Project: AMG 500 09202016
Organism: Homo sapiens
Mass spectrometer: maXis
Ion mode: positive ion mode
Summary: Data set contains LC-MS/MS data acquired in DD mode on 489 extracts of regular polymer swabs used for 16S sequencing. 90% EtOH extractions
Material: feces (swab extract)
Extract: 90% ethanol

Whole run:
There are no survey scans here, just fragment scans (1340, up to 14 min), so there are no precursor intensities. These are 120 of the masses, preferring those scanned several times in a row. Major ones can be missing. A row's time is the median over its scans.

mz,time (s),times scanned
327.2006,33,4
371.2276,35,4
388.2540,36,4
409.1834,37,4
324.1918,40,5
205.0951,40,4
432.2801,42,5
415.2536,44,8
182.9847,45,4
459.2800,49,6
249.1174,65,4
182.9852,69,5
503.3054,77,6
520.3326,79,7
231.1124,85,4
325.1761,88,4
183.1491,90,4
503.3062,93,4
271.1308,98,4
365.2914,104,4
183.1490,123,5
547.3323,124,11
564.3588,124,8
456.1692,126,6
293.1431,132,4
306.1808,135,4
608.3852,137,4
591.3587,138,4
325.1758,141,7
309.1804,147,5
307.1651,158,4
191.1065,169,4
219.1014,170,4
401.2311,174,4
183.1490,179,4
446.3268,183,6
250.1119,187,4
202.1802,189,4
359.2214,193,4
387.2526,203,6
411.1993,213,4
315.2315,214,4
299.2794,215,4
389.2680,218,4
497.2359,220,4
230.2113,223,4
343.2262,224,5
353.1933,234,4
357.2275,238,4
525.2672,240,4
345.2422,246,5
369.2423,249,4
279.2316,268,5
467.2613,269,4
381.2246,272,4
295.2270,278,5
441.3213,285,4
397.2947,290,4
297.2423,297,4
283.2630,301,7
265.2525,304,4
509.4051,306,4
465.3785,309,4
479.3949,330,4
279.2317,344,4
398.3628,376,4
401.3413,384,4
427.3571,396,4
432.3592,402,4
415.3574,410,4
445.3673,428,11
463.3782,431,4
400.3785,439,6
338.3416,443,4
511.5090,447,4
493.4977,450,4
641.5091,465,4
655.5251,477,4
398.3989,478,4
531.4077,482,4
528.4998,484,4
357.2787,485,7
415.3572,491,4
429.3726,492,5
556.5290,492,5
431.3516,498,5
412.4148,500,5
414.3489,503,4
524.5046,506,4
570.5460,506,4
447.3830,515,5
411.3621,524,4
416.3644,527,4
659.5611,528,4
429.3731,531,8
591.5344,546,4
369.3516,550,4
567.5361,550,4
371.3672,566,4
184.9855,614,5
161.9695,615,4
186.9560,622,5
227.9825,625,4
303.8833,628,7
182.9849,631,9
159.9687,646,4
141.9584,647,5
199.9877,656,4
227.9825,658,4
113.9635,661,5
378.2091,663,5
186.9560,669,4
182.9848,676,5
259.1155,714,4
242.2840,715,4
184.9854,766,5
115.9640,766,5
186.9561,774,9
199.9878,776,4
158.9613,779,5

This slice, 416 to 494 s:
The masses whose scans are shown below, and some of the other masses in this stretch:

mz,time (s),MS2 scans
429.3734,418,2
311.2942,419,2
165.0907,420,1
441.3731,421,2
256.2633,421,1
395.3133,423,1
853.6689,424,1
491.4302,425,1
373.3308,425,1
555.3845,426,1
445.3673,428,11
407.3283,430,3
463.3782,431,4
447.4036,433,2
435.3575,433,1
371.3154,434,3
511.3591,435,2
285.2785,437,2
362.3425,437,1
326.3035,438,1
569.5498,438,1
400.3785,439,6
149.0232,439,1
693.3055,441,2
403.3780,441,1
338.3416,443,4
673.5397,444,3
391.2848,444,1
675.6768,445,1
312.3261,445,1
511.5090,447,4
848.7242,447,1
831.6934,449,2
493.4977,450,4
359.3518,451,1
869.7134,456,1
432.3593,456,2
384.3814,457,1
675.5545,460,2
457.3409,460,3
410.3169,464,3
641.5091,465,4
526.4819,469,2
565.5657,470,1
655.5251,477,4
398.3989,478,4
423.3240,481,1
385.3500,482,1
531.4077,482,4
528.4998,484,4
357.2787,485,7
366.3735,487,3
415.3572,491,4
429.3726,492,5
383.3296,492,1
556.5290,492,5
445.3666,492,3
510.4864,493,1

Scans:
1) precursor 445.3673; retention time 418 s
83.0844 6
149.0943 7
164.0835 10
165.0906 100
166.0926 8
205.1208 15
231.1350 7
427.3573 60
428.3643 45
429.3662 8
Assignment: C29H49O3+; most likely C29H48O3 as [M+H]+. No structure assigned. Confidence 0.84.
Annotated peaks: 428.3643 C29H48O2+• | 427.3573 C29H47O2+ (loss of H2O) | 165.0906 C10H13O2+ | 164.0835 C10H12O2+•
Structure candidates for C29H48O3 [M+H]+, most likely first: Cc1c(C)c2c(c(C)c1O)CC(=O)C(C)(CCCC(C)CCCC(C)CCCC(C)C)O2, p=0.04 | Cc1c(C)c2c(c(C)c1O)CCC(C)(CCCC(C)CCCC(C)CCCC(C)C=O)O2 (in silico), p=0.03 | Cc1c(C)c2c(c(C)c1O)CCC(C)(CCCC(C)CCCC(C)CCCC1(C)CO1)O2 (in silico), p=0.03 | other, p=0.90

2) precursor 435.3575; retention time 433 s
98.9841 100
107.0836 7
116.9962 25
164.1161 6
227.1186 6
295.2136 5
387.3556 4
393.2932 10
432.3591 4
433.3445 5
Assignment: [M+H]+ of C24H51O4P; a weak lead is Tris(2-ethylhexyl)phosphate, CCCCC(CC)COP(=O)(OCC(CC)CCCC)OCC(CC)CCCC or something close to it. Confidence 0.54.
Annotated peaks: 98.9841 H4O4P+
Structure candidates for C24H51O4P [M+H]+, most likely first: Tris(2-ethylhexyl)phosphate, CCCCC(CC)COP(=O)(OCC(CC)CCCC)OCC(CC)CCCC, p=0.48 | trioctyl phosphate, CCCCCCCCOP(=O)(OCCCCCCCC)OCCCCCCCC, p=0.12 | trioctan-4-yl phosphate, CCCCC(CCC)OP(=O)(OC(CCC)CCCC)OC(CCC)CCCC, p=0.04 | tris(6-methylheptan-2-yl) phosphate, CC(C)CCCC(C)OP(=O)(OC(C)CCCC(C)C)OC(C)CCCC(C)C, p=0.04 | trioctan-2-yl phosphate, CCCCCCC(C)OP(=O)(OC(C)CCCCCC)OC(C)CCCCCC, p=0.03 | other, p=0.29

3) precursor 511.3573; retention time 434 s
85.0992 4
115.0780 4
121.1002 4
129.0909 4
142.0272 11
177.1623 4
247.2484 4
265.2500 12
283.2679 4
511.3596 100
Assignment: Small ions: 129.0909 C7H13O2+.

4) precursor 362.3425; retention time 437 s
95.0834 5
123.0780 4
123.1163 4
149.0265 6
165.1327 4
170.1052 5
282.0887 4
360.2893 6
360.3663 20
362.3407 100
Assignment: Tentative composition C24H44NO+. This scan alone may not settle the call.

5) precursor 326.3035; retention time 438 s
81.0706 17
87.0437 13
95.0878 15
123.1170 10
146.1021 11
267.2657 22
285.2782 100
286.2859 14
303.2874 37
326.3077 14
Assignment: Composition C20H40NO2+; not identified further. This scan alone may not settle the call. Confidence 0.92.
Annotated peaks: 326.3077 precursor | 285.2782 C18H37O2+ (loss of C2H3N) | 123.1170 C9H15+ | 87.0437 C4H7O2+ | 81.0706 C6H9+

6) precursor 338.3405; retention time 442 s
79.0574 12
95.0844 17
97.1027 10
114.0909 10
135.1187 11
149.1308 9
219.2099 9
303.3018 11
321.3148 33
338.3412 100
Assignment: Tentative composition C22H44NO+.

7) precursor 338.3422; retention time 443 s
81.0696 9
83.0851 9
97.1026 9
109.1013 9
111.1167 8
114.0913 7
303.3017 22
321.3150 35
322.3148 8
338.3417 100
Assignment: Tentatively the lipid FA 22:1 amide (C22H43NO, [M+H]+). Confidence 0.65.
Annotated peaks: 338.3417 precursor | 321.3150 C22H41O+ (loss of NH3) | 114.0913 C6H12NO+ | 111.1167 C8H15+ | 109.1013 C8H13+ | 83.0851 C6H11+ | 81.0696 C6H9+

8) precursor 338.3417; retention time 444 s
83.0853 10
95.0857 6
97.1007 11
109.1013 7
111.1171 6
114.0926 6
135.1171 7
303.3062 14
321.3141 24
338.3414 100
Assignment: Tentatively the lipid FA 22:1 amide (C22H43NO, [M+H]+). Confidence 0.50.
Annotated peaks: 338.3414 precursor | 321.3141 C22H41O+ (loss of NH3) | 135.1171 C10H15+ | 111.1171 C8H15+ | 109.1013 C8H13+ | 97.1007 C7H13+ | 95.0857 C7H11+ | 83.0853 C6H11+

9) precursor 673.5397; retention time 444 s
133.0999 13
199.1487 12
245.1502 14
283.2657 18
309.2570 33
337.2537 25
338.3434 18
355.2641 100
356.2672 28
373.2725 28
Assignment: Composition C42H73O6+; not identified further. This scan alone may not settle the call.

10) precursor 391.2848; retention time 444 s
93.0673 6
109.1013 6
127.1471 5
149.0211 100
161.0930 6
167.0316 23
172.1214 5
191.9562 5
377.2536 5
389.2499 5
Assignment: C24H39O4+; most likely C24H38O4 as [M+H]+. No structure assigned. Some main peaks are unassigned, so the spectrum may be mixed.

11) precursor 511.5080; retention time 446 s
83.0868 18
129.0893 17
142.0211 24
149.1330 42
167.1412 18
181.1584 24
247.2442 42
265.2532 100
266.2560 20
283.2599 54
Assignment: Unassigned.

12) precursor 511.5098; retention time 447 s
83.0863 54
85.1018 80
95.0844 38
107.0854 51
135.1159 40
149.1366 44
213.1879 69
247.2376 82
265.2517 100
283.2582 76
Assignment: Small ions: 107.0854 C8H11+.

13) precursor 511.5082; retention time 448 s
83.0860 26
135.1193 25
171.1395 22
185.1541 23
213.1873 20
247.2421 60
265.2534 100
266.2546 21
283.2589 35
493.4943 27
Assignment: Tentative composition C33H67O3+.

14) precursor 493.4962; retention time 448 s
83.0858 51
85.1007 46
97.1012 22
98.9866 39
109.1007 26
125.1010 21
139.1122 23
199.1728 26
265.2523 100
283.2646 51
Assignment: Small ions: 109.1007 C8H13+, 97.1012 C7H13+, 85.1007 C6H13+, 83.0858 C6H11+.

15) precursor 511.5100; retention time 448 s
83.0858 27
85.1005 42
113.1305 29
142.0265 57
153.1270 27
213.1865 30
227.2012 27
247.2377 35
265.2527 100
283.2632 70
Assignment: Small ions: 153.1270 C10H17O+, 85.1005 C6H13+, 83.0858 C6H11+.

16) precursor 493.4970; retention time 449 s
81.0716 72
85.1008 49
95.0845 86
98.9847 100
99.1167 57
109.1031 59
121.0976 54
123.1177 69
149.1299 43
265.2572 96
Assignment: Small ions: 121.0976 C4H13N2O2+, 99.1167 C7H15+, 85.1008 C6H13+.

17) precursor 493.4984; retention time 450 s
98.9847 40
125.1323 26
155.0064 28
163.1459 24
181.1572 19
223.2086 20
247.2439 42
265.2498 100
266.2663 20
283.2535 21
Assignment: Small ions: 125.1323 C9H17+.

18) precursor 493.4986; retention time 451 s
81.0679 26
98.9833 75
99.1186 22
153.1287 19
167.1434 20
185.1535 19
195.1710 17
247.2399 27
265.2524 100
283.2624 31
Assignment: Small ions: 167.1434 C11H19O+.

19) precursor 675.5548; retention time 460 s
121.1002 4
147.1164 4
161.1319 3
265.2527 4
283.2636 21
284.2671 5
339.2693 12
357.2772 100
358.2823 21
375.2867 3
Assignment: C42H75O6+; most likely C42H74O6 as [M+H]+. No structure assigned. Confidence 0.89. Class: Steroids and steroid derivatives.
Annotated peaks: 357.2772 C24H37O2+ | 283.2636 C18H35O2+ | 265.2527 C18H33O+ | 147.1164 C11H15+
Structure candidates for C42H74O6 [M+H]+, most likely first: CCCCCCC(O)CCCCCCCCCCC(=O)OC1CCC2(C)C(CCC3C2CC(O)C2(C)C(C(C)CCC(=O)O)CCC32)C1 (in silico), p=0.08 | CCCCCCC(O)CCCCCCCCCCC(=O)OC1CCC2(C)C(C1)CC(O)C1C2CCC2(C)C(C(C)CCC(=O)O)CCC12 (in silico), p=0.06 | other, p=0.86

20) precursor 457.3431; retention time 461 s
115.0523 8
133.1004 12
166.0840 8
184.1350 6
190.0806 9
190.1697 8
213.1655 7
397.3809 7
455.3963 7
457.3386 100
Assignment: Small ions: 133.1004 C10H13+.

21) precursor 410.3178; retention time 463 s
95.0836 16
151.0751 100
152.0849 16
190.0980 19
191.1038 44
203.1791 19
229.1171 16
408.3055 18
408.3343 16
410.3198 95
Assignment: Not annotated.

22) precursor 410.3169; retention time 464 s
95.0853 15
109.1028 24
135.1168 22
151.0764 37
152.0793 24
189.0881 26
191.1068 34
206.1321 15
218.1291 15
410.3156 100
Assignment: Small ions: 135.1168 C10H15+, 95.0853 C7H11+.

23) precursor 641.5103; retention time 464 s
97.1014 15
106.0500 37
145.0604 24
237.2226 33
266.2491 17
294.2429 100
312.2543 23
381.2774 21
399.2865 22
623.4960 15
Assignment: C36H69N2O7+; most likely C36H68N2O7 as [M+H]+. No structure assigned. Confidence 0.96. Class: Carboxylic acids and derivatives.
Annotated peaks: 294.2429 C18H32NO2+ | 145.0604 C5H9N2O3+ | 106.0500 C3H8NO3+ | 97.1014 C7H13+
Structure candidates for C36H68N2O7 [M+H]+, most likely first: Topostin D (D640), CCCCCCCCCCCCCC(CC(=O)NCC(=O)NC(CO)C(=O)O)OC(=O)CCCCCCCCCCCC(C)C, p=0.14 | CC(C)CCCCCCCCCCCC(=O)OC(CCCCCCCCCCC(C)C)CC(=O)NCC(=O)NC(CO)C(=O)O, p=0.14 | NAGlySer 15:0/16:0, CCCCCCCCCCCCCCC(=O)OC(CCCCCCCC)CCCCCCC(=O)NCC(=O)NC(CO)C(=O)O, p=0.04 | other, p=0.68

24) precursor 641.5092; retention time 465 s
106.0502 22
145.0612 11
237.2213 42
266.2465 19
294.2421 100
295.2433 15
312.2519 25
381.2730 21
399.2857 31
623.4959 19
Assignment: C36H69N2O7+; most likely C36H68N2O7 as [M+H]+. No structure assigned. Confidence 0.99.
Annotated peaks: 399.2857 C21H39N2O5+ | 381.2730 C21H37N2O4+ | 312.2519 C18H34NO3+ | 294.2421 C18H32NO2+ | 266.2465 C17H32NO+ | 237.2213 C16H29O+ | 145.0612 C5H9N2O3+ | 106.0502 C3H8NO3+
Structure candidates for C36H68N2O7 [M+H]+, most likely first: Topostin D (D640), CCCCCCCCCCCCCC(CC(=O)NCC(=O)NC(CO)C(=O)O)OC(=O)CCCCCCCCCCCC(C)C, p=0.14 | CC(C)CCCCCCCCCCCC(=O)OC(CCCCCCCCCCC(C)C)CC(=O)NCC(=O)NC(CO)C(=O)O, p=0.14 | NAGlySer 15:0/16:0, CCCCCCCCCCCCCCC(=O)OC(CCCCCCCC)CCCCCCC(=O)NCC(=O)NC(CO)C(=O)O, p=0.04 | other, p=0.68

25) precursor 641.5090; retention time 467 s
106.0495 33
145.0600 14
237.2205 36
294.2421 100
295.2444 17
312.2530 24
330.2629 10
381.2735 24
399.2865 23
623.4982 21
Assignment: C36H69N2O7+; most likely C36H68N2O7 as [M+H]+. No structure assigned. Confidence 0.99.
Annotated peaks: 623.4982 C36H67N2O6+ (loss of H2O) | 381.2735 C21H37N2O4+ | 330.2629 C18H36NO4+ | 312.2530 C18H34NO3+ | 294.2421 C18H32NO2+ | 237.2205 C16H29O+ | 145.0600 C5H9N2O3+ | 106.0495 C3H8NO3+
Structure candidates for C36H68N2O7 [M+H]+, most likely first: Topostin D (D640), CCCCCCCCCCCCCC(CC(=O)NCC(=O)NC(CO)C(=O)O)OC(=O)CCCCCCCCCCCC(C)C, p=0.14 | CC(C)CCCCCCCCCCCC(=O)OC(CCCCCCCCCCC(C)C)CC(=O)NCC(=O)NC(CO)C(=O)O, p=0.14 | NAGlySer 15:0/16:0, CCCCCCCCCCCCCCC(=O)OC(CCCCCCCC)CCCCCCC(=O)NCC(=O)NC(CO)C(=O)O, p=0.04 | other, p=0.68

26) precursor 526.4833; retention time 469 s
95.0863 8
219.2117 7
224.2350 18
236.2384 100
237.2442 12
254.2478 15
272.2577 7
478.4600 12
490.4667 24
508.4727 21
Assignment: Composition C32H64NO4+; not identified further.

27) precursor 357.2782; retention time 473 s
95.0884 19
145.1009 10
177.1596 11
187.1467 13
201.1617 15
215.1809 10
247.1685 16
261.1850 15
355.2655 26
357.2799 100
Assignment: Tentative composition C24H37O2+.

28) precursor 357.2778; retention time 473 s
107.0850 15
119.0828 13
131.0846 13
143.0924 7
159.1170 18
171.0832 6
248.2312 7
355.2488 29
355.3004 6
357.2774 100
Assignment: Tentative composition C24H37O2+. This scan alone may not settle the call.

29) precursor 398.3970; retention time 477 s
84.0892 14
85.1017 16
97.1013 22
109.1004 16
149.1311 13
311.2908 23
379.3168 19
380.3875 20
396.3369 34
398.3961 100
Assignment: Mass differences fit H2O to 380.3875. Small ions: 97.1013 C7H13+.

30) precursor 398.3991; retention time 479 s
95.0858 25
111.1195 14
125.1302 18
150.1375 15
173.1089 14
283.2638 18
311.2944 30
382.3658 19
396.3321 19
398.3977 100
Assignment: Tentative composition C25H52NO2+.

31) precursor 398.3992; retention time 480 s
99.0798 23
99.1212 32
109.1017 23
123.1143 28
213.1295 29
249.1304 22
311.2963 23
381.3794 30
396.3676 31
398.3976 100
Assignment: Tentative composition C25H52NO2+. This scan alone may not settle the call.

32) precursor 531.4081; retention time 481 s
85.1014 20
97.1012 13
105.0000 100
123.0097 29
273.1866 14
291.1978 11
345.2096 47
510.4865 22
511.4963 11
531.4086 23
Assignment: Likely CCCCCCCCCCCCOC(=O)CCSCCC(=O)OCCCCCCC(O)CCCCC or a close isomer (C30H58O5S, [M+H]+). Confidence 0.84.
Annotated peaks: 531.4086 precursor | 345.2096 C18H33O4S+ (loss of C12H26O) | 291.1978 C15H31O3S+ | 105.0000 C3H5O2S+ | 97.1012 C7H13+ | 85.1014 C6H13+

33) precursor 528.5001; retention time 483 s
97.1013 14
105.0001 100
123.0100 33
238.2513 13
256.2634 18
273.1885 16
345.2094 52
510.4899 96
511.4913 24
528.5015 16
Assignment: Tentative composition C32H66NO4+. Some main peaks are unassigned, so the spectrum may be mixed.

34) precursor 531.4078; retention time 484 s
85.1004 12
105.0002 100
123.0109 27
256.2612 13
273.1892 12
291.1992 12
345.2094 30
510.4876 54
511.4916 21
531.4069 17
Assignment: Likely CCCCCCCCCCCCOC(=O)CCSCCC(=O)OCCCCCCC(O)CCCCC or a close isomer (C30H58O5S, [M+H]+). Confidence 0.86.
Annotated peaks: 531.4069 precursor | 345.2094 C18H33O4S+ (loss of C12H26O) | 291.1992 C15H31O3S+ | 123.0109 C3H7O3S+ | 105.0002 C3H5O2S+ | 85.1004 C6H13+

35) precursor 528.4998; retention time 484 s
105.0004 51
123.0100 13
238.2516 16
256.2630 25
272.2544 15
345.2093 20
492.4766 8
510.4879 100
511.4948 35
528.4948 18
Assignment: Tentatively the lipid Cer 32:0;O3 (C32H65NO4, [M+H]+). Confidence 0.51.
Annotated peaks: 528.4948 precursor | 510.4879 C32H64NO3+ (loss of H2O) | 492.4766 C32H62NO2+ (loss of 2 H2O) | 256.2630 C16H34NO+ | 238.2516 C16H32N+

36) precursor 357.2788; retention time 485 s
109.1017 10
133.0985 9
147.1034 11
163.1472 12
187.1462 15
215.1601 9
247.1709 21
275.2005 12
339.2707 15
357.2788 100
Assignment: Tentative composition C24H37O2+.

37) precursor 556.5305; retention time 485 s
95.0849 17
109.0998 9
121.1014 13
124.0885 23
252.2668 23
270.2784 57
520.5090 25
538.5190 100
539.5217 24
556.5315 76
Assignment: C34H70NO4+; most likely C34H69NO4 as [M+H]+. No structure assigned. Confidence 0.88.
Annotated peaks: 538.5190 C34H68NO3+ (loss of H2O) | 520.5090 C34H66NO2+ (loss of 2 H2O) | 270.2784 C17H36NO+ | 121.1014 C9H13+ | 95.0849 C7H11+

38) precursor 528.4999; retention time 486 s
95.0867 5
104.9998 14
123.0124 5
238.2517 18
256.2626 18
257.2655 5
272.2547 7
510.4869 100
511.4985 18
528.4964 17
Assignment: Tentatively the lipid Cer 32:0;O3 (C32H65NO4, [M+H]+). This scan alone may not settle the call. Confidence 0.65.
Annotated peaks: 528.4964 precursor | 510.4869 C32H64NO3+ (loss of H2O) | 256.2626 C16H34NO+ | 238.2517 C16H32N+

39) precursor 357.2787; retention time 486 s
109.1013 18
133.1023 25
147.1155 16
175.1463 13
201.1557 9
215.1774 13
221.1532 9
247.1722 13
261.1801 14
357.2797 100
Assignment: Composition C24H37O2+; not identified further.

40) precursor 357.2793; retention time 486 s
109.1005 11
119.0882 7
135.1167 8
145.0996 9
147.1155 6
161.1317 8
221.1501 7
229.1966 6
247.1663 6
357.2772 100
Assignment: Tentative composition C24H37O2+.

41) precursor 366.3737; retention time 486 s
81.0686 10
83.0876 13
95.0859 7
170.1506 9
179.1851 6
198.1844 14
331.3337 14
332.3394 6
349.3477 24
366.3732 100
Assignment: Tentative composition C24H48NO+.

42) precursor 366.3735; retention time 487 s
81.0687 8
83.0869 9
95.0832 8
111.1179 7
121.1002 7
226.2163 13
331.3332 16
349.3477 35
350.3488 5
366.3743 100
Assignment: Tentative composition C24H48NO+.

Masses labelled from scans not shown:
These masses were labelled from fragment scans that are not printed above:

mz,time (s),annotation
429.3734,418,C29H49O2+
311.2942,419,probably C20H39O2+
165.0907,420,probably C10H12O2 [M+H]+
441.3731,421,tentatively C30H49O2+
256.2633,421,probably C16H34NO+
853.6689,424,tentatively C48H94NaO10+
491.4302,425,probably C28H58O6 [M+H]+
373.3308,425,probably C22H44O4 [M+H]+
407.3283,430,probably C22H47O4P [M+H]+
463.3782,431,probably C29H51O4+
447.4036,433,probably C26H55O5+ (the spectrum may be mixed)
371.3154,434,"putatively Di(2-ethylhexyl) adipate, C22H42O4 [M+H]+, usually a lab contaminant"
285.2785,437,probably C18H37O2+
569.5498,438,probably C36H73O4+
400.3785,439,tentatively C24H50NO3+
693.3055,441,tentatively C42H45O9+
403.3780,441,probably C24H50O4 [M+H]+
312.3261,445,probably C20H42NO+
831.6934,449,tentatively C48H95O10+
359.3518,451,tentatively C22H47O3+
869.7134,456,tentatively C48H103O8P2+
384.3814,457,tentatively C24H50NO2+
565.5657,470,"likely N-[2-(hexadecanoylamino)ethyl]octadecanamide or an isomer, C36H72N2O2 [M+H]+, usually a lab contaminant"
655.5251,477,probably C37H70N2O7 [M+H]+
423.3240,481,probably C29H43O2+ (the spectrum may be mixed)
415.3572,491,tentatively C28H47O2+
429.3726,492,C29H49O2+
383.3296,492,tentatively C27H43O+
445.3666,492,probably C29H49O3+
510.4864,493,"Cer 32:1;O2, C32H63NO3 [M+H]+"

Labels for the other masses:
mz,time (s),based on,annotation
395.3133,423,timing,probably [M+Na]+ of the molecule that gives 373.3308 (C22H44O4)
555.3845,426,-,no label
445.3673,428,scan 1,probably C29H48O3 [M+H]+
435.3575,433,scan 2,"tentatively Tris(2-ethylhexyl)phosphate or an isomer, C24H51O4P [M+H]+, usually a lab contaminant"
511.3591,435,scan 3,no label
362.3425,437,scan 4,tentatively C24H44NO+
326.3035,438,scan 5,probably C20H40NO2+
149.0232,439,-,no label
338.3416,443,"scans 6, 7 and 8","tentatively FA 22:1 amide, C22H43NO [M+H]+, usually a lab contaminant"
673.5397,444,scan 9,probably C42H73O6+
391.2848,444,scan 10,probably C24H38O4 [M+H]+ (the spectrum may be mixed)
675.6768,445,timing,"probably [2M+H]+ of the molecule that gives 338.3416 (tentatively FA 22:1 amide), usually a lab contaminant"
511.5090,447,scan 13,tentatively C33H67O3+
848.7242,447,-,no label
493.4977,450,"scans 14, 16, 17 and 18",no label
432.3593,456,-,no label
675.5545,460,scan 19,probably C42H74O6 [M+H]+
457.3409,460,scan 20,no label
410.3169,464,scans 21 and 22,no label
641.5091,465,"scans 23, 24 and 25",probably C36H68N2O7 [M+H]+
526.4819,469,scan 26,probably C32H64NO4+
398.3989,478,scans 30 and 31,tentatively C25H52NO2+
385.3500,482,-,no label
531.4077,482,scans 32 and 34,"likely CCCCCCCCCCCCOC(=O)CCSCCC(=O)OCCCCCCC(O)CCCCC or an isomer, C30H58O5S [M+H]+, usually a lab contaminant"
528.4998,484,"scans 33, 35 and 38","tentatively Cer 32:0;O3, C32H65NO4 [M+H]+"
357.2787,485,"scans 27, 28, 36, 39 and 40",tentatively C24H37O2+
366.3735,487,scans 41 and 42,tentatively C24H48NO+
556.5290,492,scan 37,probably C34H69NO4 [M+H]+

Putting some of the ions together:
- At 425 s, 2 masses probably come from one molecule, C22H44O4: 373.3308 [M+H]+ and 395.3133 [M+Na]+.
- At 443 s, 2 masses probably come from one molecule, tentatively FA 22:1 amide (C22H43NO), usually a lab contaminant: 338.3416 [M+H]+ and 675.6768 [2M+H]+.